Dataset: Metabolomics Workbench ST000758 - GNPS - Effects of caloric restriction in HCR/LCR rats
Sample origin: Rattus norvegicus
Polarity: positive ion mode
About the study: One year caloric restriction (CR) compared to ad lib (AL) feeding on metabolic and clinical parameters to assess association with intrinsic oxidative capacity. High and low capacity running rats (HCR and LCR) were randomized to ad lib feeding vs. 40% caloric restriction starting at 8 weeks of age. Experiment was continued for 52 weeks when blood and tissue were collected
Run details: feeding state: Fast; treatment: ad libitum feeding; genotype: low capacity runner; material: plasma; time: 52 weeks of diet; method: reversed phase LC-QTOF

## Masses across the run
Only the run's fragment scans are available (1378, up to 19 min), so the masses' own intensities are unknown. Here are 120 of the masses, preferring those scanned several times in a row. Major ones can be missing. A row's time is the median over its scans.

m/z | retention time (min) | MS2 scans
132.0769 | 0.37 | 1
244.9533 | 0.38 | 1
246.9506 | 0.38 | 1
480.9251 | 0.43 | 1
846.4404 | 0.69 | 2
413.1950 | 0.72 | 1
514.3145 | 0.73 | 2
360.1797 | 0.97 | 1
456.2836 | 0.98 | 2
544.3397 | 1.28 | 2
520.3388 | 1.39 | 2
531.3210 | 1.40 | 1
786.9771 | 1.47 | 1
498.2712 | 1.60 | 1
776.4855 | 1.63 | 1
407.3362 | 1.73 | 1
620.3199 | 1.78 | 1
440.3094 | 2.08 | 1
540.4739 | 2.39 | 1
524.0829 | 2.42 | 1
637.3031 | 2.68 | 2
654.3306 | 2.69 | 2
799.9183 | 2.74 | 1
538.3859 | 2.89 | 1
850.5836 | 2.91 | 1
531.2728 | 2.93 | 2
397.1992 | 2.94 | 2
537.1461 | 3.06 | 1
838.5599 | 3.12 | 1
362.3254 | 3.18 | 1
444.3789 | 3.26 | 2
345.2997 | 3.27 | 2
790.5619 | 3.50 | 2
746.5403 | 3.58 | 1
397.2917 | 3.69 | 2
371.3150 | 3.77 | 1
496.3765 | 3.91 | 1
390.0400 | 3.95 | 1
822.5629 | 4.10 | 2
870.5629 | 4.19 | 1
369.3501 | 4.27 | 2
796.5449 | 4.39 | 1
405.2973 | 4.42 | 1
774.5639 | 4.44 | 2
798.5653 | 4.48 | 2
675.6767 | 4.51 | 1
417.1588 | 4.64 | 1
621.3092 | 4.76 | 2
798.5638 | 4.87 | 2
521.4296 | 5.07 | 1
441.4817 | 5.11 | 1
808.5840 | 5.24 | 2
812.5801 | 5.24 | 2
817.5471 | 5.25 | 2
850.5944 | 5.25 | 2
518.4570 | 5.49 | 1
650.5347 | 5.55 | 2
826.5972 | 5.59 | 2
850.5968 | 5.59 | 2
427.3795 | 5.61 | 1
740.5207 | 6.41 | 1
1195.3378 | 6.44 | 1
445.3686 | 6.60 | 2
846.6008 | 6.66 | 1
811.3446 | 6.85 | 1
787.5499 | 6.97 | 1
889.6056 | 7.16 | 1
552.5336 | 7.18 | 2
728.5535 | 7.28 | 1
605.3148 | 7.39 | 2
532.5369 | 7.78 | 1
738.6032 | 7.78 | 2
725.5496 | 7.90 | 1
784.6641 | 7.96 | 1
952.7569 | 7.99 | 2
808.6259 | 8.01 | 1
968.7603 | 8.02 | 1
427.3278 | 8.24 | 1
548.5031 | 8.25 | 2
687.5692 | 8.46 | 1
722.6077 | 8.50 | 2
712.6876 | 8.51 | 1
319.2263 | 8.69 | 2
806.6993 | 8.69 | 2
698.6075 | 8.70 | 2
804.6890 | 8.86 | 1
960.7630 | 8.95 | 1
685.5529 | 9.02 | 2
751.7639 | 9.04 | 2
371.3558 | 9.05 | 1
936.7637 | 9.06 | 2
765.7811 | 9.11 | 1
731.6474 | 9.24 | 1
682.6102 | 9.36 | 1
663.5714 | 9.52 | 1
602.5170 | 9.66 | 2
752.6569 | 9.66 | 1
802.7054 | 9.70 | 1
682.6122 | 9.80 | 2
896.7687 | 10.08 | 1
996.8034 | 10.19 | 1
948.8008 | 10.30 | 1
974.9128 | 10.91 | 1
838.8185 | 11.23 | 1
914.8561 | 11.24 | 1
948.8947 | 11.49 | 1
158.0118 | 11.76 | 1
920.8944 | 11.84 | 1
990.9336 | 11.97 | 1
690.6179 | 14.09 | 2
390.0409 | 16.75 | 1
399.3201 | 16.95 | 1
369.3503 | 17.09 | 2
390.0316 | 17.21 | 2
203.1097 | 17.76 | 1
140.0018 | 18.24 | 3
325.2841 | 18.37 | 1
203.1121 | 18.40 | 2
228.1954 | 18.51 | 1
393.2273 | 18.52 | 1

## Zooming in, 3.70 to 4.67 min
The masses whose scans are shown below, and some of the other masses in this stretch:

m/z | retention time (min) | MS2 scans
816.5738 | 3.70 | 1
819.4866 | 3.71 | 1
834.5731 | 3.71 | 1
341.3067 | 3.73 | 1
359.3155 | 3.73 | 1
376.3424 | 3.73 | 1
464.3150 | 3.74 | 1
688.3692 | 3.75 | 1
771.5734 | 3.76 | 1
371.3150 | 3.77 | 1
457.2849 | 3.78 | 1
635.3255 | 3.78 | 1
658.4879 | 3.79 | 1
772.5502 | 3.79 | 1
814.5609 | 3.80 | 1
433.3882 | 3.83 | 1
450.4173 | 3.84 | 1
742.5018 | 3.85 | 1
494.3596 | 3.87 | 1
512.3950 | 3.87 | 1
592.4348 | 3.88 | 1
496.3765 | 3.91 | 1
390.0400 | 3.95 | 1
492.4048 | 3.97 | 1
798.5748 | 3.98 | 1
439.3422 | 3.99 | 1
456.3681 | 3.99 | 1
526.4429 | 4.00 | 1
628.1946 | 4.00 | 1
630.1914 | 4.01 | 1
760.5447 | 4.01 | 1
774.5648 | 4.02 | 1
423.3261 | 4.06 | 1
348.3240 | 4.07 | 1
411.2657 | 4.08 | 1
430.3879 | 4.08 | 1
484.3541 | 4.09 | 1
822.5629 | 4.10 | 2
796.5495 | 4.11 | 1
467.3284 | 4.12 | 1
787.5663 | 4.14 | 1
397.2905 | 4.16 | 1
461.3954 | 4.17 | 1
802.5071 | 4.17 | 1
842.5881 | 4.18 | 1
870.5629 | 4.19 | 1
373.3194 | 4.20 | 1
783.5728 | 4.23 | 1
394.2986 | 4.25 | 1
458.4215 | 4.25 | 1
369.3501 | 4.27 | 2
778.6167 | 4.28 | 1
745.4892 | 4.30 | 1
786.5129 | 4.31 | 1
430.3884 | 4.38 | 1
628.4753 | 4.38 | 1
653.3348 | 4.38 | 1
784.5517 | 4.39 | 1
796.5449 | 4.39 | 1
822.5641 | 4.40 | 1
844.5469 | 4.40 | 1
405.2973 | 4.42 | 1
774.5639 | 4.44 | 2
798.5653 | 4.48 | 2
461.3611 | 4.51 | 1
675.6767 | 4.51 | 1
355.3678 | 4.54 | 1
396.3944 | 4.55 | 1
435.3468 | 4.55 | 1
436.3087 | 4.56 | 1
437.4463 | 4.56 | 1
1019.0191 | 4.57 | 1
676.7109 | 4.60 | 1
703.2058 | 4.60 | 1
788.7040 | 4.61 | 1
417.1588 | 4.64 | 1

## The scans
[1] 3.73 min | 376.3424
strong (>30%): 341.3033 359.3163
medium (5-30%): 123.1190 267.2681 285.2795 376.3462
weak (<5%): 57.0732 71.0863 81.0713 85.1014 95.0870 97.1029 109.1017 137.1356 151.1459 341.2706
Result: Ion formula C21H46NO4+; adduct and structure open. This ion alone may not settle the call.

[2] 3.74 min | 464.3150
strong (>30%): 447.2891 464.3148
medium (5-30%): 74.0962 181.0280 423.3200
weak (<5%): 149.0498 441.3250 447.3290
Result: Precursor loses NH3 to 447.2891. Ranked ion formulas (unconfirmed): C30H42NO3+ 0.81; C22H46N3O5S+ 0.11. If C30H42NO3+: assigned product ions: 447.2891 C30H39O3+, 74.0962 C4H12N+. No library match.

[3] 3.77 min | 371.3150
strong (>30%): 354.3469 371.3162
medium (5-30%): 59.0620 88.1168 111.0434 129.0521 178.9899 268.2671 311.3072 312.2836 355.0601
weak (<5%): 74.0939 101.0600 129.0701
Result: Tentative composition C22H43O4+. This spectrum alone may not be enough to confirm it.

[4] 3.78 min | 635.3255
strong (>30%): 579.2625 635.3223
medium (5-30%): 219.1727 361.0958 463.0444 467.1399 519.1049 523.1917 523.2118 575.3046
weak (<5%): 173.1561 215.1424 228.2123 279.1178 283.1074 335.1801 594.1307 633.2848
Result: Precursor loses C4H8 to 579.2625, C2H4O2 to 575.3046. No formula scored well. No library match.

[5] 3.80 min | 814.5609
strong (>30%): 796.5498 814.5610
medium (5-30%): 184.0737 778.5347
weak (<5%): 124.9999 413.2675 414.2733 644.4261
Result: Tentative composition C44H81NO10P+.
Peak assignments: 814.5610 C44H81NO10P+ (precursor) | 796.5498 C44H79NO9P+ loss of H2O | 778.5347 C44H77NO8P+ loss of 2 H2O | 644.4261 C34H63NO8P+ loss of C10H18O2 | 184.0737 C5H15NO4P+

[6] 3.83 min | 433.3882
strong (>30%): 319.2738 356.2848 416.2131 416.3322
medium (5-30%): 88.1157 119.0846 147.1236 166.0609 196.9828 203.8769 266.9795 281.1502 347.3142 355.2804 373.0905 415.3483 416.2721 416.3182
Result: Small ions: 147.1236 C5H15N4O+. No formula scored well. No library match.

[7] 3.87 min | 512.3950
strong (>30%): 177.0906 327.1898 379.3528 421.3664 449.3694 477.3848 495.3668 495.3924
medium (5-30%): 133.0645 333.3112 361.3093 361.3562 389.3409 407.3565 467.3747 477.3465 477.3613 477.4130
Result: Precursor loses H2O + NH3 to 477.3613, CH3NO to 467.3747. Ranked ion formulas (unconfirmed): C29H54NO6+ 0.78. If right, neutral C29H50O6, [M+NH4]+. If C29H54NO6+: fragment formulas: 495.3668 C29H51O6+, 477.3613 C29H49O5+, 467.3747 C28H51O5+, 421.3664 C27H49O3+, 389.3409 C26H45O2+, 361.3093 C24H41O2+, 177.0906 C11H13O2+, 133.0645 C9H9O+. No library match.

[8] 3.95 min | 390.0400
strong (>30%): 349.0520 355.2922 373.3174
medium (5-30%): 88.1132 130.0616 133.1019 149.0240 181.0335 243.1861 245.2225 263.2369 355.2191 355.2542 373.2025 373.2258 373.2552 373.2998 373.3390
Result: Small ions: 133.1019 C10H13+, 88.1132 C5H14N+. No formula scored well. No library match.

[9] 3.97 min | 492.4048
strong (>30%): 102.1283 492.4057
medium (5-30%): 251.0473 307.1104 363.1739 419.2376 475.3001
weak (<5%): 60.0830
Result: Small ions: 102.1283 C6H16N+. Ranked ion formulas (unconfirmed): C30H54NO4+ 0.19. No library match.

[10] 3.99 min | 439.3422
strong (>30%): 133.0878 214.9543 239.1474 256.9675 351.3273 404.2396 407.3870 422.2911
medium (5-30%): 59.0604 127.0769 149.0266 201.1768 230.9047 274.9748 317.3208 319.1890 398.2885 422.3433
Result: Ion formula C26H47O5+; adduct and structure open. This ion alone may not settle the call. Much of the strong signal is not assigned to this ion.

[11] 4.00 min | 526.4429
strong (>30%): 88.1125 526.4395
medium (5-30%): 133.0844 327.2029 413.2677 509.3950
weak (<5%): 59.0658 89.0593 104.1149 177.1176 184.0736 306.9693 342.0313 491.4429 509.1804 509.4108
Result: Small ions: 89.0593 C4H9O2+, 88.1125 C5H14N+. Ranked ion formulas (unconfirmed): C31H60NO5+ 0.11. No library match.

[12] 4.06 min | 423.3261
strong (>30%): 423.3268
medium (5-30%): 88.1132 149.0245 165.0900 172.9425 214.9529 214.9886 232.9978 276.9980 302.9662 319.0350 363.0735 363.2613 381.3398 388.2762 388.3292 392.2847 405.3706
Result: Precursor loses CH5N to 392.2847. Small ions: 88.1132 C5H14N+. No formula scored well. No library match.

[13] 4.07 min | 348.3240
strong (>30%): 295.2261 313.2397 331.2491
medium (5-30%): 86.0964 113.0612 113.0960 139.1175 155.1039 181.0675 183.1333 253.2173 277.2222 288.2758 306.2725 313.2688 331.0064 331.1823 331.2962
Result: Small ions: 86.0964 C5H12N+. Often a marker: 86.0964 (leucine or isoleucine immonium); isomers are possible. No formula scored well. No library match.

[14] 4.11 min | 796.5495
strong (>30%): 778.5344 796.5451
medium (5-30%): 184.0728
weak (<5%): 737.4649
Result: Likely formula C44H78NO9P ([M+H]+, ion C44H79NO9P+).
Peak assignments: 796.5451 C44H79NO9P+ (precursor) | 778.5344 C44H77NO8P+ loss of H2O | 184.0728 C5H15NO4P+

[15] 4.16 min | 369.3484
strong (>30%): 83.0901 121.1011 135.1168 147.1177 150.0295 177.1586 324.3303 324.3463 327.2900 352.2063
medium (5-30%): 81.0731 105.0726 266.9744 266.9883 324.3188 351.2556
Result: Small ions: 150.0295 C6H4N3O2+, 147.1177 C11H15+, 135.1168 C10H15+, 121.1011 C9H13+. No formula scored well. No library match.

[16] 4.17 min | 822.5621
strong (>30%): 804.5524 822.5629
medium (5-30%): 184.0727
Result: Probably PC 38:6;O, C46H80NO9P, as [M+H]+.
Peak assignments: 822.5629 C46H81NO9P+ (precursor) | 804.5524 C46H79NO8P+ loss of H2O | 184.0727 C5H15NO4P+

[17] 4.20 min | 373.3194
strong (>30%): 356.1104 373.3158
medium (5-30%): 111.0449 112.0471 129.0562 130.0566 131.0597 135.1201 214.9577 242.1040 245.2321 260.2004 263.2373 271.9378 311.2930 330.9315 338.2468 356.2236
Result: Small ions: 111.0449 C6H7O2+. No formula scored well. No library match.

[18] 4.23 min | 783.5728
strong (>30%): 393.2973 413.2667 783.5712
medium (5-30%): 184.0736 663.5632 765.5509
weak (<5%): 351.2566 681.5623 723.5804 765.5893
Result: Likely formula C46H80O8 ([M+Na]+, ion C46H80NaO8+).
Peak assignments: 783.5712 C46H80NaO8+ (precursor) | 393.2973 C22H42NaO4+

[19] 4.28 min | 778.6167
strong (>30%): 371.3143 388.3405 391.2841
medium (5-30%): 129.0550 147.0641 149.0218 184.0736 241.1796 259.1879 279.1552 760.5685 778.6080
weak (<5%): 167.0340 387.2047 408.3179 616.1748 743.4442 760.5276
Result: Elutes with scan 18, and the two masses fit one molecule, C46H80O8, as [M+Na]+ there and [M+NH4]+ here. So this ion is probably C46H84NO8+.
Peak assignments: 391.2841 C24H39O4+ | 388.3405 C22H46NO4+ | 371.3143 C22H43O4+ | 241.1796 C14H25O3+ | 129.0550 C6H9O3+

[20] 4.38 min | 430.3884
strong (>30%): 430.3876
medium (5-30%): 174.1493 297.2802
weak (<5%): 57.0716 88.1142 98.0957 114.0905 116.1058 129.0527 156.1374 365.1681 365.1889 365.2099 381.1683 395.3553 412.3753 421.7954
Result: Ranked ion formulas (unconfirmed): C25H52NO4+ 0.93. If right, neutral C25H51NO4, [M+H]+. If C25H52NO4+: assigned ions: 395.3553 C25H47O3+, 297.2802 C19H37O2+, 174.1493 C9H20NO2+, 98.0957 C6H12N+. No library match.

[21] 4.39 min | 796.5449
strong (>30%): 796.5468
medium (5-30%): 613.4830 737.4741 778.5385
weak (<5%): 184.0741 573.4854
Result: Tentatively the lipid PC 34:2;O (C42H80NO9P, [M+Na]+). This ion alone may not settle the call.
Peak assignments: 796.5468 C42H80NNaO9P+ (precursor) | 778.5385 C42H78NNaO8P+ loss of H2O | 737.4741 C39H71NaO9P+ loss of C3H9N

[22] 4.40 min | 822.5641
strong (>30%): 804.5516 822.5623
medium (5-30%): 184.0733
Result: Probably PC 38:6;O, C46H80NO9P, as [M+H]+.
Peak assignments: 822.5623 C46H81NO9P+ (precursor) | 804.5516 C46H79NO8P+ loss of H2O | 184.0733 C5H15NO4P+

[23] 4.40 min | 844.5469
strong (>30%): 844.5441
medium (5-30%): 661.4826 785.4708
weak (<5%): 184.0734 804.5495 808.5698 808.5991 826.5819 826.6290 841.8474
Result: Appears at about the same time as scan 22, and together they fit one molecule, C46H80NO9P, as [M+H]+ there and [M+Na]+ here. Probably PC 38:6;O, C46H80NO9P, as [M+Na]+.
Peak assignments: 844.5441 C46H80NNaO9P+ (precursor) | 785.4708 C43H71NaO9P+ loss of C3H9N

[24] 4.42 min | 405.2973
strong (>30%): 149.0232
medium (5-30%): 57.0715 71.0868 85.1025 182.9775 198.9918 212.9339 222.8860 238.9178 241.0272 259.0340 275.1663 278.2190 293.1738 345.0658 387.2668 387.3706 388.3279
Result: Likely formula C25H40O4 ([M+H]+, ion C25H41O4+).
Structure candidates for C25H40O4 [M+H]+, most likely first: CCCCCCCCCOC(=O)c1ccccc1C(=O)OC(C)CCCC(C)C: 7% | CC(C)CCCCCCOC(=O)c1ccccc1C(=O)OCCCCCC(C)C: 5% | 2-(15-methylhexadecoxycarbonyl)benzoic acid, CC(C)CCCCCCCCCCCCCCOC(=O)c1ccccc1C(=O)O: 5% | 2-heptadecoxycarbonylbenzoic acid, CCCCCCCCCCCCCCCCCOC(=O)c1ccccc1C(=O)O: 5% | 2-(14-methylhexadecoxycarbonyl)benzoic acid, CCC(C)CCCCCCCCCCCCCOC(=O)c1ccccc1C(=O)O: 4% | none of these: 74%
Peak assignments: 293.1738 C17H25O4+ loss of C8H16 | 275.1663 C17H23O3+ loss of C8H18O | 149.0232 C8H5O3+

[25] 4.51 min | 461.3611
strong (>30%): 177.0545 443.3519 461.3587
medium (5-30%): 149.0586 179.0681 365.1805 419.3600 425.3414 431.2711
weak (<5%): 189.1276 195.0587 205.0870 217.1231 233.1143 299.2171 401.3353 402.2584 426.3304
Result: Precursor loses H2O to 443.3519, 2 H2O to 425.3414. Ranked ion formulas (unconfirmed): C27H50NaO4+ 0.09. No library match.

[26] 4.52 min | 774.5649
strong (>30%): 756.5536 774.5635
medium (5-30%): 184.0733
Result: Appears at about the same time as scan 21, and the two masses fit one molecule, C42H80NO9P, as [M+Na]+ there and [M+H]+ here. Probably PC 34:2;O, C42H80NO9P, as [M+H]+.
Peak assignments: 774.5635 C42H81NO9P+ (precursor) | 756.5536 C42H79NO8P+ loss of H2O | 184.0733 C5H15NO4P+

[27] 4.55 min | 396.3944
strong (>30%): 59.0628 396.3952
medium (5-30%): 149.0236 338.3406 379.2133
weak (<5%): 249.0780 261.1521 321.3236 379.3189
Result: Tentative composition C24H50N3O+. This ion alone may not settle the call. Much of the strong signal is not assigned to this ion.

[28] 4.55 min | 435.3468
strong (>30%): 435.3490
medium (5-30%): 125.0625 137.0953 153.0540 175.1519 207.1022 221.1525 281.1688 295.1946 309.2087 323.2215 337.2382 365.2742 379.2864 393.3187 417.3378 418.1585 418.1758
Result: Tentative composition C27H47O4+. A better scan would help confirm this.

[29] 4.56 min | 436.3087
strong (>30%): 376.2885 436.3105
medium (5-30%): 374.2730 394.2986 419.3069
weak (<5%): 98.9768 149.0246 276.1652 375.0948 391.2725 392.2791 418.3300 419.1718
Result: Precursor loses C2H2O to 394.2986, C2H4O2 to 376.2885. Ranked ion formulas (unconfirmed): C22H46NO5S+ 0.40. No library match.

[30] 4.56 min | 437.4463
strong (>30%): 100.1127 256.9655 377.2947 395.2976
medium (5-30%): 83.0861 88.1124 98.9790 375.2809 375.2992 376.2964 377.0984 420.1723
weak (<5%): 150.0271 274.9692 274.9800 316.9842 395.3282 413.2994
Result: Likely formula C28H56N2O ([M+H]+, ion C28H57N2O+).

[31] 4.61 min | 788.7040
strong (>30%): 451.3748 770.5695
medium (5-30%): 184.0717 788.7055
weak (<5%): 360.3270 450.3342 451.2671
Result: Tentative composition C48H95NNaO5+. This ion alone may not settle the call.
Peak assignments: 788.7055 C48H95NNaO5+ (precursor) | 451.3748 C26H52NaO4+

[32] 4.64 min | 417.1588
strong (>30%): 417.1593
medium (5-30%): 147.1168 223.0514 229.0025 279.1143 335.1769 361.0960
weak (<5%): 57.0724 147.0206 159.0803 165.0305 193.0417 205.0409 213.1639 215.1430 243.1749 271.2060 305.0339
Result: Likely formula C19H30O6P2 ([M+H]+, ion C19H31O6P2+).
Structure candidates for C19H30O6P2 [M+H]+, most likely first: CC(C)(C)c1ccc(OP2OCC3(COP(O)OC3)CO2)c(C(C)(C)C)c1: 49% | none of these: 51%
Peak assignments: 417.1593 C19H31O6P2+ (precursor) | 361.0960 C15H23O6P2+ loss of C4H8 | 335.1769 C19H28O3P+ loss of H3O3P | 305.0339 C11H15O6P2+ loss of C8H16 | 243.1749 C17H23O+ loss of C2H8O5P2 | 229.0025 C5H11O6P2+ loss of C14H20 | 223.0514 C11H12O3P+ loss of C8H19O3P | 215.1430 C15H19O+ | 213.1639 C16H21+ | 159.0803 C11H11O+ | 147.1168 C11H15+ | 147.0206 C5H8O3P+

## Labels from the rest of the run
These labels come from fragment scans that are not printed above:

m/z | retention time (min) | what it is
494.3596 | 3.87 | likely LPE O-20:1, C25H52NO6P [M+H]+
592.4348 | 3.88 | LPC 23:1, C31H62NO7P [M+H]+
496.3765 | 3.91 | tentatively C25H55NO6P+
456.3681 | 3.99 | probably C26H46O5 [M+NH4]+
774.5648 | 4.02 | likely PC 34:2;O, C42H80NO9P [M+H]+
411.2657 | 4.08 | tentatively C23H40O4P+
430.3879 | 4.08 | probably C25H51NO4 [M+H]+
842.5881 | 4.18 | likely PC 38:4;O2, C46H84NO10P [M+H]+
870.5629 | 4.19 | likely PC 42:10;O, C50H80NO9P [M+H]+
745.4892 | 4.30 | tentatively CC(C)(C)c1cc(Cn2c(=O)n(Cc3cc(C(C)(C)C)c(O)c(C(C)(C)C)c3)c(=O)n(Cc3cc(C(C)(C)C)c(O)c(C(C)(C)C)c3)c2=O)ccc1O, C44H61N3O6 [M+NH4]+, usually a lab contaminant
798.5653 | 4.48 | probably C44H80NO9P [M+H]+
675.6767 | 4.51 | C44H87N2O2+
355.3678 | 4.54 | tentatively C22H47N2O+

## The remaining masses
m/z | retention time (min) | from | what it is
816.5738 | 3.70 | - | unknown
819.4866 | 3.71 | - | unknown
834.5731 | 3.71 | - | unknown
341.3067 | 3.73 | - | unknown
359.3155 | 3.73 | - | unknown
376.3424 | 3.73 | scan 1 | probably C21H46NO4+
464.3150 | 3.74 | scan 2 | unknown
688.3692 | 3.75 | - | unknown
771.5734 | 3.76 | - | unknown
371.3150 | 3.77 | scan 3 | tentatively C22H43O4+
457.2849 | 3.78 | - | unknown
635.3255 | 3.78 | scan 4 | unknown
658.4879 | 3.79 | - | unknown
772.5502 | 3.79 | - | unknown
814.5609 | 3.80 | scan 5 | tentatively C44H81NO10P+
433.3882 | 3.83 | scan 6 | unknown
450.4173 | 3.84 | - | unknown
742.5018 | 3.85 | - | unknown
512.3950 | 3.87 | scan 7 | unknown
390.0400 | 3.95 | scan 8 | unknown
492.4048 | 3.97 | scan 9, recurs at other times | unknown (perhaps background, or a peak's tail)
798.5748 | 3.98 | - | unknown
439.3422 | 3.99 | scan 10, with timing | probably [M+H]+ of the molecule that gives 456.3681 (C26H46O5)
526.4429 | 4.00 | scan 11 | unknown
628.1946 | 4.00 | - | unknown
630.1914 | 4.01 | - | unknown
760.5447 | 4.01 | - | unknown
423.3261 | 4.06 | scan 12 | unknown
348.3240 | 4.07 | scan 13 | unknown
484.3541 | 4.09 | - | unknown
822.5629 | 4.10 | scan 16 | likely PC 38:6;O, C46H80NO9P [M+H]+
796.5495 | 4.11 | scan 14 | probably C44H78NO9P [M+H]+
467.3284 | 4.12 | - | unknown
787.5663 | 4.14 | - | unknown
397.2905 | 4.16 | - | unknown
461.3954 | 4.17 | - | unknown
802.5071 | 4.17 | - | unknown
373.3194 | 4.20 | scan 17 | unknown
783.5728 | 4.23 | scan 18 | probably C46H80O8 [M+Na]+
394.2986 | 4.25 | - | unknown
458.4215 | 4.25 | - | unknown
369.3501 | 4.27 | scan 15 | unknown
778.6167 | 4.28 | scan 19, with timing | probably [M+NH4]+ of the molecule that gives 783.5728 (C46H80O8)
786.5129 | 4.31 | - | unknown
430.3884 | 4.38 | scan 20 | unknown
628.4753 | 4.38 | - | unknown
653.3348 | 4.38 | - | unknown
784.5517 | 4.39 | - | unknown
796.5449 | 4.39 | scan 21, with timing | probably [M+Na]+ of the molecule that gives 774.5639 (likely PC 34:2;O)
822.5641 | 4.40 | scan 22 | likely PC 38:6;O, C46H80NO9P [M+H]+
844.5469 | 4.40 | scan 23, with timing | probably [M+Na]+ of the molecule that gives 822.5641 (likely PC 38:6;O)
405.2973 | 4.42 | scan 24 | probably C25H40O4 [M+H]+
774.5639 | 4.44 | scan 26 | likely PC 34:2;O, C42H80NO9P [M+H]+
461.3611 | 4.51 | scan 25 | unknown
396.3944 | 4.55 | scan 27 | tentatively C24H50N3O+ (the spectrum may be mixed)
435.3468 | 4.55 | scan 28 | tentatively C27H47O4+
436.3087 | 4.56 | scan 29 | unknown
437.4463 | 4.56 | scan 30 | probably C28H56N2O [M+H]+
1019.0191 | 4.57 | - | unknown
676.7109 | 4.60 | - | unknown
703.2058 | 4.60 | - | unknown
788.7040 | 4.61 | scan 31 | tentatively C48H95NNaO5+
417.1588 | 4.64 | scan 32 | probably C19H30O6P2 [M+H]+

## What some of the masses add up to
- At 3.99 min, 2 masses probably come from one molecule, C26H46O5: 456.3681 [M+NH4]+ and 439.3422 [M+H]+.
- At 4.23 min, 2 masses probably come from one molecule, C46H80O8: 783.5728 [M+Na]+ and 778.6167 [M+NH4]+.
- At 4.40 min, 2 masses probably come from one molecule, likely PC 38:6;O (C46H80NO9P): 822.5641 [M+H]+ and 844.5469 [M+Na]+.
- At 4.44 min, 2 masses probably come from one molecule, likely PC 34:2;O (C42H80NO9P): 774.5639 [M+H]+ and 796.5449 [M+Na]+.